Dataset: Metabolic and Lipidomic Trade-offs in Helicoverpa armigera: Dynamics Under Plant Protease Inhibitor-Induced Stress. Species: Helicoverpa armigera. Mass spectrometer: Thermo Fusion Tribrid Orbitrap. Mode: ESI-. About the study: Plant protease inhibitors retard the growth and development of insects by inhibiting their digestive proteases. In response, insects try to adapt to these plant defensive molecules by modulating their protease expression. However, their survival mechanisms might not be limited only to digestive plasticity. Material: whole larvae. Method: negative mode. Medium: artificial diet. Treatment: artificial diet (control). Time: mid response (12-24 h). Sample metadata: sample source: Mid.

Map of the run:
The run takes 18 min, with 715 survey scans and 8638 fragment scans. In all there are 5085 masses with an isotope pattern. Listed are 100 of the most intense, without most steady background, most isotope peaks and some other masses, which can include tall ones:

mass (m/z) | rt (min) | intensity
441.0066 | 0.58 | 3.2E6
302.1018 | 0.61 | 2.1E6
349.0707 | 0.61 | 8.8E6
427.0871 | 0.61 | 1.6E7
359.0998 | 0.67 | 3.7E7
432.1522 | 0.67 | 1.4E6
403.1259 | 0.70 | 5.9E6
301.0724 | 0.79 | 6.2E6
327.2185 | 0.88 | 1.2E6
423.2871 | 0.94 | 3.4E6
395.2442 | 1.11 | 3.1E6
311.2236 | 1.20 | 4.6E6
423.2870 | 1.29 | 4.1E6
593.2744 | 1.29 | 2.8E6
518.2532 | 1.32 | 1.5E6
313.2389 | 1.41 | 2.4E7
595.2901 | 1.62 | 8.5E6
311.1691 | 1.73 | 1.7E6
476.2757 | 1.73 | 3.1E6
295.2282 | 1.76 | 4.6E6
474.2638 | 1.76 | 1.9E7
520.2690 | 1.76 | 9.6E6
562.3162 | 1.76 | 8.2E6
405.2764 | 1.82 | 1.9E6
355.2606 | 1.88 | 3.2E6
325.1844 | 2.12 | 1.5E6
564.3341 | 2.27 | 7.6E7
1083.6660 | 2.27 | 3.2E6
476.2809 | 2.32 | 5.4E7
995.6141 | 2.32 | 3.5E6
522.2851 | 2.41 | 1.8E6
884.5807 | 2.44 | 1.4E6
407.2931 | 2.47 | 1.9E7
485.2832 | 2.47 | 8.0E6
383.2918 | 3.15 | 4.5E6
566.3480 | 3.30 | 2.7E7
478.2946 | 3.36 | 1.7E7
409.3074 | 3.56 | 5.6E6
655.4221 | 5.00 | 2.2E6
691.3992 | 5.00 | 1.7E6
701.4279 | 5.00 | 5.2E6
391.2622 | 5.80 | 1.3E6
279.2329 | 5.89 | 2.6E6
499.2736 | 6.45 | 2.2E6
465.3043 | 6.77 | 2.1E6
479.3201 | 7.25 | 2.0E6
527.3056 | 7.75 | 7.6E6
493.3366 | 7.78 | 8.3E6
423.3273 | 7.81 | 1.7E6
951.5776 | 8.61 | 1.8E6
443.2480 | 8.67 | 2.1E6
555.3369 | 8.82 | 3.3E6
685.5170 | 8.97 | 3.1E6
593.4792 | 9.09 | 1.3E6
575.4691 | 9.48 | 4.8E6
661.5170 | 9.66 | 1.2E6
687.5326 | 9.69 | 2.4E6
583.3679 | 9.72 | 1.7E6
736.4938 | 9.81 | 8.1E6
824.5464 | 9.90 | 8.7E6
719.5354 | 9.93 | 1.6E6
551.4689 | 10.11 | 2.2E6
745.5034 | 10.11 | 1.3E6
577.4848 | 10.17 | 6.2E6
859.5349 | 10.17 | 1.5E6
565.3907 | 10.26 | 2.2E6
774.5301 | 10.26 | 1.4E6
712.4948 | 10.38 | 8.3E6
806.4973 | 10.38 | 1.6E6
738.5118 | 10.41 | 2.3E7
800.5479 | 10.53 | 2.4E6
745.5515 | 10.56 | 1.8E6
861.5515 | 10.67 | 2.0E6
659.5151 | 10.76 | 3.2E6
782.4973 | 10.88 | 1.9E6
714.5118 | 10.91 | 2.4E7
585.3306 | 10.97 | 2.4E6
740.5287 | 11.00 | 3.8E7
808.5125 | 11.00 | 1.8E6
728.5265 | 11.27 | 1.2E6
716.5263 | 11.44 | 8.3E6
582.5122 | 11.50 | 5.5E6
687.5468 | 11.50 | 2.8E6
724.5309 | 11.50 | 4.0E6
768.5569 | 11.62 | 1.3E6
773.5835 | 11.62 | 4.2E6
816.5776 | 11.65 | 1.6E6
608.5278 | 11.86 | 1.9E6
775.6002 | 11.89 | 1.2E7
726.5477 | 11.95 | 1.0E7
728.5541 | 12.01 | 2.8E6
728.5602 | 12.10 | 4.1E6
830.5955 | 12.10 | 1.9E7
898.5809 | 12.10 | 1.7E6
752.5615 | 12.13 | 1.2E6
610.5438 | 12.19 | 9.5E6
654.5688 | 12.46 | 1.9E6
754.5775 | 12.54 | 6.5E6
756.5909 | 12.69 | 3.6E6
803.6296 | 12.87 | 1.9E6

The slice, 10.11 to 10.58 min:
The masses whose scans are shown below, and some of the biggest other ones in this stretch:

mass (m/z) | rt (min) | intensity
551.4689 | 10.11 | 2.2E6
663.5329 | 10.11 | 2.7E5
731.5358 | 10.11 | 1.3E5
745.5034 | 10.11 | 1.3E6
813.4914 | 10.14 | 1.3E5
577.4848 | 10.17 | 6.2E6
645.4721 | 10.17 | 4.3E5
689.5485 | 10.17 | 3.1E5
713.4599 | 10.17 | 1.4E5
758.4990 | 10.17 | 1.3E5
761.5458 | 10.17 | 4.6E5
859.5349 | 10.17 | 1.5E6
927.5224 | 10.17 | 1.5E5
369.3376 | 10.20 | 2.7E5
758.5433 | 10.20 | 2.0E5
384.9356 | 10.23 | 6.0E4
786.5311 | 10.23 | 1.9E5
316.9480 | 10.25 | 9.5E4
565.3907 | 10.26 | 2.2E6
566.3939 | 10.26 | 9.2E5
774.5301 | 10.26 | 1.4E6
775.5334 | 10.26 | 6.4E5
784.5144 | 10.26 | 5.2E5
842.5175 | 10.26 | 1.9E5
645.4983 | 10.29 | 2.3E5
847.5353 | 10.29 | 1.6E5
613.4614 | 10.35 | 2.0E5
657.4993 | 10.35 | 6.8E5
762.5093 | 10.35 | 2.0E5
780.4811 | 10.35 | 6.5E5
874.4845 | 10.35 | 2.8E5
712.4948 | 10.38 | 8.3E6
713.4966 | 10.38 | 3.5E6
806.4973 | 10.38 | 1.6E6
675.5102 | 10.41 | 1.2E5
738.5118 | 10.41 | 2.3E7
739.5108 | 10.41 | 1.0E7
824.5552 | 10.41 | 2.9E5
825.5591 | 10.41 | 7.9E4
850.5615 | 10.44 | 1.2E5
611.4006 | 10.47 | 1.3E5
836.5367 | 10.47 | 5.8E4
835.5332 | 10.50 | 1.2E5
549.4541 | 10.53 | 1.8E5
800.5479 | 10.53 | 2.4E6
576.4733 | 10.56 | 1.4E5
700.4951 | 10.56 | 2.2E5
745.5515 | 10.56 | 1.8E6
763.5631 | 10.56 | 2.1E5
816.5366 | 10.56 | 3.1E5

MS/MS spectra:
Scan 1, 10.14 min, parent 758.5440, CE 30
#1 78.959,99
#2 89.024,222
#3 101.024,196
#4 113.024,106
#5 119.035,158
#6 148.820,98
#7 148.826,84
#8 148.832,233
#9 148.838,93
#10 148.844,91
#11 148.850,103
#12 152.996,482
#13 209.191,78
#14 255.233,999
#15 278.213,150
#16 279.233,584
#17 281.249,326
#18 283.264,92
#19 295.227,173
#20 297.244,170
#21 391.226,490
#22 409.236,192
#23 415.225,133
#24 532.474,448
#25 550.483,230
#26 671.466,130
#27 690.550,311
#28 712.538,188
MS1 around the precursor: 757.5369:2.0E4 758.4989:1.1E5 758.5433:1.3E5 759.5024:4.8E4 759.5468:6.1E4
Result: The ion is C41H76NO11-.
Peaks: 89.024 C3H5O3-; 101.024 C4H5O3-; 113.024 C5H5O3-; 119.035 C4H7O4-; 209.191 C14H25O-; 255.233 C16H31O2-; 278.213 C17H28NO2-; 279.233 C18H31O2-; 281.249 C18H33O2-; 283.264 C18H35O2-; 295.227 C18H31O3-; 297.244 C18H33O3-; 532.474 C34H62NO3-; 550.483 C34H64NO4-; 712.538 C40H74NO9- loss of CH2O2

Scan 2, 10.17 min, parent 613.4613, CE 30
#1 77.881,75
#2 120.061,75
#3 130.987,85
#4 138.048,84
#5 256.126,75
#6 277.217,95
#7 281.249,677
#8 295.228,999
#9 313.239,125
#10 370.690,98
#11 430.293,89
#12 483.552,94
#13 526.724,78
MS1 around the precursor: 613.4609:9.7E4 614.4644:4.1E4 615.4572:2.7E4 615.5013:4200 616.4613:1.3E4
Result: C36H66ClO5-; most likely C36H66O5 as [M+Cl]-. No structure assigned. Likely class: Fatty Acyls. Another ion of the same compound would help confirm this.
Peaks: 277.217 C18H29O2-; 281.249 C18H33O2-; 295.228 C18H31O3-; 313.239 C18H33O4-

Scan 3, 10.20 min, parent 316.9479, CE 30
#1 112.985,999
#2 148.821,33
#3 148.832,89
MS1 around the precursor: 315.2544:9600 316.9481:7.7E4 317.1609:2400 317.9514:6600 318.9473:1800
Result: Reads as inorganic or metal-containing ion.

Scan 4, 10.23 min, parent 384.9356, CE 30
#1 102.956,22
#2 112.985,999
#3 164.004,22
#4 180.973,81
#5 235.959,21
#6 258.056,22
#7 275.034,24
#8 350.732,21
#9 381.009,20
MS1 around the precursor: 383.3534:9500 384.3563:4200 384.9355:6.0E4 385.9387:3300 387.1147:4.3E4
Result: Reads as inorganic or metal-containing ion.

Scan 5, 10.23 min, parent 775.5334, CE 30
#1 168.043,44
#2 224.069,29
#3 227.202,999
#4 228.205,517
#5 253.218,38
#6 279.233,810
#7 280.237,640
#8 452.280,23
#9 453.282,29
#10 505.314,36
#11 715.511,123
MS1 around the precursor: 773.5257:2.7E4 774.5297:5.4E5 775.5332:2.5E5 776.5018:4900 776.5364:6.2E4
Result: Probably PC 32:2, C40H76NO8P, as [M+HCOO]-. The selected precursor is its M+1 isotope peak.

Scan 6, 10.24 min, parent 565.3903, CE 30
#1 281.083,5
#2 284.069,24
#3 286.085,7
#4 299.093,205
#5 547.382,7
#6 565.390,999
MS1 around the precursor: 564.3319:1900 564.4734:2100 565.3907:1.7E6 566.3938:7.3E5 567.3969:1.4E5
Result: C36H53O5-; most likely C36H54O5 as [M-H]-. No structure assigned.
Peaks: 284.069 C16H12O5-•; 299.093 C17H15O5-; 565.390 C36H53O5- (precursor)

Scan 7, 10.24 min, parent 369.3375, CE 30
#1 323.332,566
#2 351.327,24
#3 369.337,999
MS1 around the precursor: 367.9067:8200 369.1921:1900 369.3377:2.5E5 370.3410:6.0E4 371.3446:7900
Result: The ion is C23H45O3-. Likely class: Fatty Acyls.
Peaks: 323.332 C22H43O- loss of CH2O2; 351.327 C23H43O2- loss of H2O; 369.337 C23H45O3- (precursor)

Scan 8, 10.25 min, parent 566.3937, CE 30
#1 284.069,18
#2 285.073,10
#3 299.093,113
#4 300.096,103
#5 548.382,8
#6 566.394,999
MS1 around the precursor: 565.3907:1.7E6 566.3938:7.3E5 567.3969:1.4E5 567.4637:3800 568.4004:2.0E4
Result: C36H53O5-; most likely C36H54O5 as [M-H]-. No structure assigned. The selected precursor is its M+1 isotope peak.

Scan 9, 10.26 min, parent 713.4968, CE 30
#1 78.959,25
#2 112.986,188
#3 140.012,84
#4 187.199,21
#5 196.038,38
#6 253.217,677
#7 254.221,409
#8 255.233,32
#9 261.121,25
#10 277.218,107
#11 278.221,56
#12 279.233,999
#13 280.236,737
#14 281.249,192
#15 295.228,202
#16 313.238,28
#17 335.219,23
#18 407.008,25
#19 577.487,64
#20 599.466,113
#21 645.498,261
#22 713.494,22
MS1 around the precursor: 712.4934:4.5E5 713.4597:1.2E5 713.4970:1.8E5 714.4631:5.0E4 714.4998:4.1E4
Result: [M-H]- of PE 34:3, C39H72NO8P. The selected precursor is its M+1 isotope peak.

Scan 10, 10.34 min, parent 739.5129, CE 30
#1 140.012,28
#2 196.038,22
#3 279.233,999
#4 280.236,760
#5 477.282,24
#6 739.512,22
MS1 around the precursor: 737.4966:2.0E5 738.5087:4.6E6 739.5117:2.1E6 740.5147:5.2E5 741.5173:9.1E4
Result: [M-H]- of PE 36:4, C41H74NO8P. The selected precursor is its M+1 isotope peak.

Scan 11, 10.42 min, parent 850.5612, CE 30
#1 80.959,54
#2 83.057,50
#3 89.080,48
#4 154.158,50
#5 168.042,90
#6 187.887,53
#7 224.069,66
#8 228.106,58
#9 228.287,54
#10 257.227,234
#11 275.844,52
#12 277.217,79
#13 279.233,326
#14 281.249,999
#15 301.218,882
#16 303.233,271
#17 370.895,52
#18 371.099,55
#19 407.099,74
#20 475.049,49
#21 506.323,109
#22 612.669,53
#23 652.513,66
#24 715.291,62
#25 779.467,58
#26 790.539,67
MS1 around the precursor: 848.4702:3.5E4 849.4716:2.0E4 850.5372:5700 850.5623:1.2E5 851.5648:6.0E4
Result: Lipid: PC 18:1_20:5 (C46H80NO8P, [M+HCOO]-). Double-bond positions are not determined.
Peaks: 168.042 C4H11NO4P-; 224.069 C7H15NO5P-; 257.227 C19H29-; 277.217 C18H29O2-; 279.233 C18H31O2-; 281.249 C18H33O2-; 301.218 C20H29O2-; 303.233 C20H31O2-; 790.539 C45H77NO8P- loss of C2H4O2

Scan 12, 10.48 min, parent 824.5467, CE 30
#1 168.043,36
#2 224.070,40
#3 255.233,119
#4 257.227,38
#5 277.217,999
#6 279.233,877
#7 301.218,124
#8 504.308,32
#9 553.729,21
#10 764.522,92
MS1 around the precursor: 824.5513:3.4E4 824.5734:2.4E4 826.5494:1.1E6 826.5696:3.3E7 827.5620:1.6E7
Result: Fragments are those of a phosphatidylcholine. Mass fits PC 18:2_18:3, C44H78NO8P, as [M+HCOO]-.
Peaks: 224.070 C7H15NO5P-; 255.233 C16H31O2-; 277.217 C18H29O2-; 279.233 C18H31O2-; 301.218 C20H29O2-; 764.522 C43H75NO8P- loss of C2H4O2

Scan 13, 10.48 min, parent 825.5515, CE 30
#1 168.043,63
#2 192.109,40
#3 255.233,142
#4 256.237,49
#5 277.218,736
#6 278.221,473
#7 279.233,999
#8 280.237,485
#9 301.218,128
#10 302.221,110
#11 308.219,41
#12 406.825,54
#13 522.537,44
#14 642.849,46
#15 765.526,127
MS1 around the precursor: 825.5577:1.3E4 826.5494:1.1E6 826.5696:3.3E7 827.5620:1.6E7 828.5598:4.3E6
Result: [M+HCOO]- of PC 36:5, C44H78NO8P. The selected precursor is its M+1 isotope peak. The spectrum may be mixed.

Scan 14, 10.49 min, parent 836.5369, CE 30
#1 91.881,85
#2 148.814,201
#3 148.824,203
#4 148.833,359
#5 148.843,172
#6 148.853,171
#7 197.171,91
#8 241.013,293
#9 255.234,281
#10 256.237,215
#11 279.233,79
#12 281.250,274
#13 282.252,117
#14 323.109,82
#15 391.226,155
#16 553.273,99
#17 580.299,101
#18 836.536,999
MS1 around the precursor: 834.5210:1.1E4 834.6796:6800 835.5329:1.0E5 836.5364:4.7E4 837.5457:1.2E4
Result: Tentative composition C43H80O13P-. The selected precursor is its M+1 isotope peak.

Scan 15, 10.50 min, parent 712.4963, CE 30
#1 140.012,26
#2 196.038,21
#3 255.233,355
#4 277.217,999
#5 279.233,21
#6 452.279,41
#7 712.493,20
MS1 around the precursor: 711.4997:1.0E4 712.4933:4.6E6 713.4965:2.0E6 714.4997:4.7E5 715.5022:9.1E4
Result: Fragments are those of a phosphatidylethanolamine. Mass fits PE 16:0_18:3, C39H72NO8P, as [M-H]-. Double-bond positions are not determined.
Peaks: 255.233 C16H31O2-; 277.217 C18H29O2-; 452.279 C21H43NO7P-; 712.493 C39H71NO8P- (precursor)

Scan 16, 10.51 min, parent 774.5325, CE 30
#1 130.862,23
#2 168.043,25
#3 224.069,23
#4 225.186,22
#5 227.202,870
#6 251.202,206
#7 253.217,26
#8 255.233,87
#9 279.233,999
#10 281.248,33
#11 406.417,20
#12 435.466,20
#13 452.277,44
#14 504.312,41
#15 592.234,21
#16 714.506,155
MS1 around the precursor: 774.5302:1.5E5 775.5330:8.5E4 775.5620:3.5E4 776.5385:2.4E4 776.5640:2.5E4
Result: The fragments point to phosphatidylcholine: PC 14:0_18:2, C40H76NO8P, [M+HCOO]-.
Peaks: 227.202 C14H27O2-; 251.202 C16H27O2-; 255.233 C16H31O2-; 279.233 C18H31O2-; 452.277 C21H43NO7P-; 504.312 C25H47NO7P-; 714.506 C39H73NO8P- loss of C2H4O2

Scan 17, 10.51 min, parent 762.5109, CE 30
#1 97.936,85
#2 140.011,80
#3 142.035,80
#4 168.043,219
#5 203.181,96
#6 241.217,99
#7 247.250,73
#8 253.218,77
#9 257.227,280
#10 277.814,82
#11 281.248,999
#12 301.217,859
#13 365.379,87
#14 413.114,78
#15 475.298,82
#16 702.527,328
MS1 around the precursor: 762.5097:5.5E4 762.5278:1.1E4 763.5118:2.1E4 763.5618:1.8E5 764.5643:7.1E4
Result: Lipid: PE 18:1_20:5 (C43H74NO8P, [M-H]-).
Peaks: 140.011 C2H7NO4P-; 168.043 C4H11NO4P-; 203.181 C15H23-; 241.217 C15H29O2-; 253.218 C16H29O2-; 257.227 C19H29-; 281.248 C18H33O2-; 301.217 C20H29O2-; 365.379 C25H49O-; 413.114 C22H22O6P-; 475.298 C28H44O4P-

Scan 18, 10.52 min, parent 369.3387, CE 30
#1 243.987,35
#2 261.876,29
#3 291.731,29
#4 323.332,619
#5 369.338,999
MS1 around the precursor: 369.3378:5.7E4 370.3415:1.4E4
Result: The ion is C23H45O3-. Likely class: Fatty Acyls.
Peaks: 323.332 C22H43O- loss of CH2O2; 369.338 C23H45O3- (precursor)

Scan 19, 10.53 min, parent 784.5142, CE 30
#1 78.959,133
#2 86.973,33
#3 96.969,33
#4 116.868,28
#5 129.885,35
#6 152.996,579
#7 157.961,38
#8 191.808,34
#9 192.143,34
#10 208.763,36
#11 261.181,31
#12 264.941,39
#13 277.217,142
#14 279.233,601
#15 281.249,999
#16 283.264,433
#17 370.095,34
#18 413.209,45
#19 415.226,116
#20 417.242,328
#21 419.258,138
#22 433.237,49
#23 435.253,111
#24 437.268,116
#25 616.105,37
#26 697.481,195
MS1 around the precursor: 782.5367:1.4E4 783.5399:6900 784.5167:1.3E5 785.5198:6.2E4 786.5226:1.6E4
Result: Lipid: PS 18:1_18:2 (C42H76NO10P, [M-H]-). Double-bond positions are not determined.
Peaks: 78.959 O3P-; 152.996 C3H6O5P-; 277.217 C18H29O2-; 279.233 C18H31O2-; 281.249 C18H33O2-; 283.264 C18H35O2-; 413.209 C21H34O6P-; 415.226 C21H36O6P-; 433.237 C21H38O7P-; 435.253 C21H40O7P-; 437.268 C21H42O7P-; 697.481 C39H70O8P- loss of C3H5NO2

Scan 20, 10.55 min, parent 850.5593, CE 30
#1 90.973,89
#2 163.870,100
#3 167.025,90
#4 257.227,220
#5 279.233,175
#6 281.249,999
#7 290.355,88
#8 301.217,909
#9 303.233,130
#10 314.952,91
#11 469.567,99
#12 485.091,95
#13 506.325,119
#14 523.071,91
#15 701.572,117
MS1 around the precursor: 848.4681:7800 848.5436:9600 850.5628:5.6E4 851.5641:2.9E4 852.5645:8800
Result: C47H81NO10P-; most likely C46H80NO8P as [M+HCOO]-. No structure assigned. Likely class: Glycerophospholipids.
Peaks: 257.227 C19H29-; 279.233 C18H31O2-; 281.249 C18H33O2-; 301.217 C20H29O2-; 303.233 C20H31O2-; 506.325 C25H49NO7P-; 701.572 C44H77O6- loss of C3H4NO4P

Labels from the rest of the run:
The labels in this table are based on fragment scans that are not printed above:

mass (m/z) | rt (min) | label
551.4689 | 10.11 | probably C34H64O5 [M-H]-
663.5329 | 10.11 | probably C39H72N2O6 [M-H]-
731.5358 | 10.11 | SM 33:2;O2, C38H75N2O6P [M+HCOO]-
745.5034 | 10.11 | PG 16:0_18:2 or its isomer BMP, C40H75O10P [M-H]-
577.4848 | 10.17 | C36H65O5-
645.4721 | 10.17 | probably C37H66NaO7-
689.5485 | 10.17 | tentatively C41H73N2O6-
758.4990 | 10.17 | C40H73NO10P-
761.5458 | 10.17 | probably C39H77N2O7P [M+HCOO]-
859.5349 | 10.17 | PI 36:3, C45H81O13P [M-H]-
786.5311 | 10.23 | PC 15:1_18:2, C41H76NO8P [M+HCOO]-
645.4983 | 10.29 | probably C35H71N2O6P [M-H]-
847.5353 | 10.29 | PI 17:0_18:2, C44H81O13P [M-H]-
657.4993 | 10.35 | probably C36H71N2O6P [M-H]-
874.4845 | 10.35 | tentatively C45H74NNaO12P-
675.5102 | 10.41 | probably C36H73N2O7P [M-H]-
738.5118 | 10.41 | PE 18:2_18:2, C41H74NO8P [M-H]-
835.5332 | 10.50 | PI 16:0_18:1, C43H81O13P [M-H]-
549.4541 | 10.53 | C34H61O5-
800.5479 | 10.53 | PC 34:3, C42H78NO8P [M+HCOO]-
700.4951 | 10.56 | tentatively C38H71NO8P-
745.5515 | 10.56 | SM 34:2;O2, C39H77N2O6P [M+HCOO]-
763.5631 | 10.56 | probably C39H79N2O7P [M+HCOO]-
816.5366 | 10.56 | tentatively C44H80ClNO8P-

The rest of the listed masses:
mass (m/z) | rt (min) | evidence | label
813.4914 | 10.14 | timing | probably [M-H+HCOONa]- of the molecule that gives 745.5034 (PG 16:0_18:2 or its isomer BMP)
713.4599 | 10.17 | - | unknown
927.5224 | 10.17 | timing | probably [M-H+HCOONa]- of the molecule that gives 859.5349 (PI 36:3)
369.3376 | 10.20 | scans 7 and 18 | C23H45O3-
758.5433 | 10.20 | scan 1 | C41H76NO11-
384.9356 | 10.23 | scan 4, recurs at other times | probably an inorganic or metal-containing ion (perhaps background, or a peak's tail)
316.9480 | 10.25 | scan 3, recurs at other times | probably an inorganic or metal-containing ion (perhaps background, or a peak's tail)
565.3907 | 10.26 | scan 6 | probably C36H54O5 [M-H]-
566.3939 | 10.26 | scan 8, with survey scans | probably an isotope peak of 565.3907
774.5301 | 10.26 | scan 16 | PC 14:0_18:2, C40H76NO8P [M+HCOO]-
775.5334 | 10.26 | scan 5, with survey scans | probably an isotope peak of 774.5301
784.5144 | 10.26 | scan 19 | PS 18:1_18:2, C42H76NO10P [M-H]-
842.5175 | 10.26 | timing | probably [M+HCOO+HCOONa]- of the molecule that gives 774.5301 (PC 14:0_18:2)
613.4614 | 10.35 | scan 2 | probably C36H66O5 [M+Cl]-
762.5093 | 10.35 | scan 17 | PE 18:1_20:5, C43H74NO8P [M-H]-
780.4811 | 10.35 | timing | probably [M-H+HCOONa]- of the molecule that gives 712.4948 (PE 16:0_18:3)
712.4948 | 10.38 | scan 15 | PE 16:0_18:3, C39H72NO8P [M-H]-
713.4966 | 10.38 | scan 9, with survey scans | probably an isotope peak of 712.4948
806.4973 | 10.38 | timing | probably [M-H+HCOONa]- of the molecule that gives 738.5118 (PE 18:2_18:2)
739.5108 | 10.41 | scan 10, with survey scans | probably an isotope peak of 738.5118
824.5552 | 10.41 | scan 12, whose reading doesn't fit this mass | unknown
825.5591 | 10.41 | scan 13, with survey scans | probably an isotope peak of 824.5552
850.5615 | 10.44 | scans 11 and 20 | PC 18:1_20:5, C46H80NO8P [M+HCOO]-
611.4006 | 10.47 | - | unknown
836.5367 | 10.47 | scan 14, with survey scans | probably an isotope peak of 835.5332
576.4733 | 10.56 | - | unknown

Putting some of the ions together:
- At 10.11 min, 2 masses probably come from one molecule, PG 16:0_18:2 or its isomer BMP (C40H75O10P): 745.5034 [M-H]- and 813.4914 [M-H+HCOONa]-.
- At 10.17 min, 2 masses probably come from one molecule, PI 36:3 (C45H81O13P): 859.5349 [M-H]- and 927.5224 [M-H+HCOONa]-.
- At 10.26 min, 2 masses probably come from one molecule, PC 14:0_18:2 (C40H76NO8P): 774.5301 [M+HCOO]- and 842.5175 [M+HCOO+HCOONa]-.
- At 10.38 min, 2 masses probably come from one molecule, PE 16:0_18:3 (C39H72NO8P): 712.4948 [M-H]- and 780.4811 [M-H+HCOONa]-.
- At 10.41 min, 2 masses probably come from one molecule, PE 18:2_18:2 (C41H74NO8P): 738.5118 [M-H]- and 806.4973 [M-H+HCOONa]-.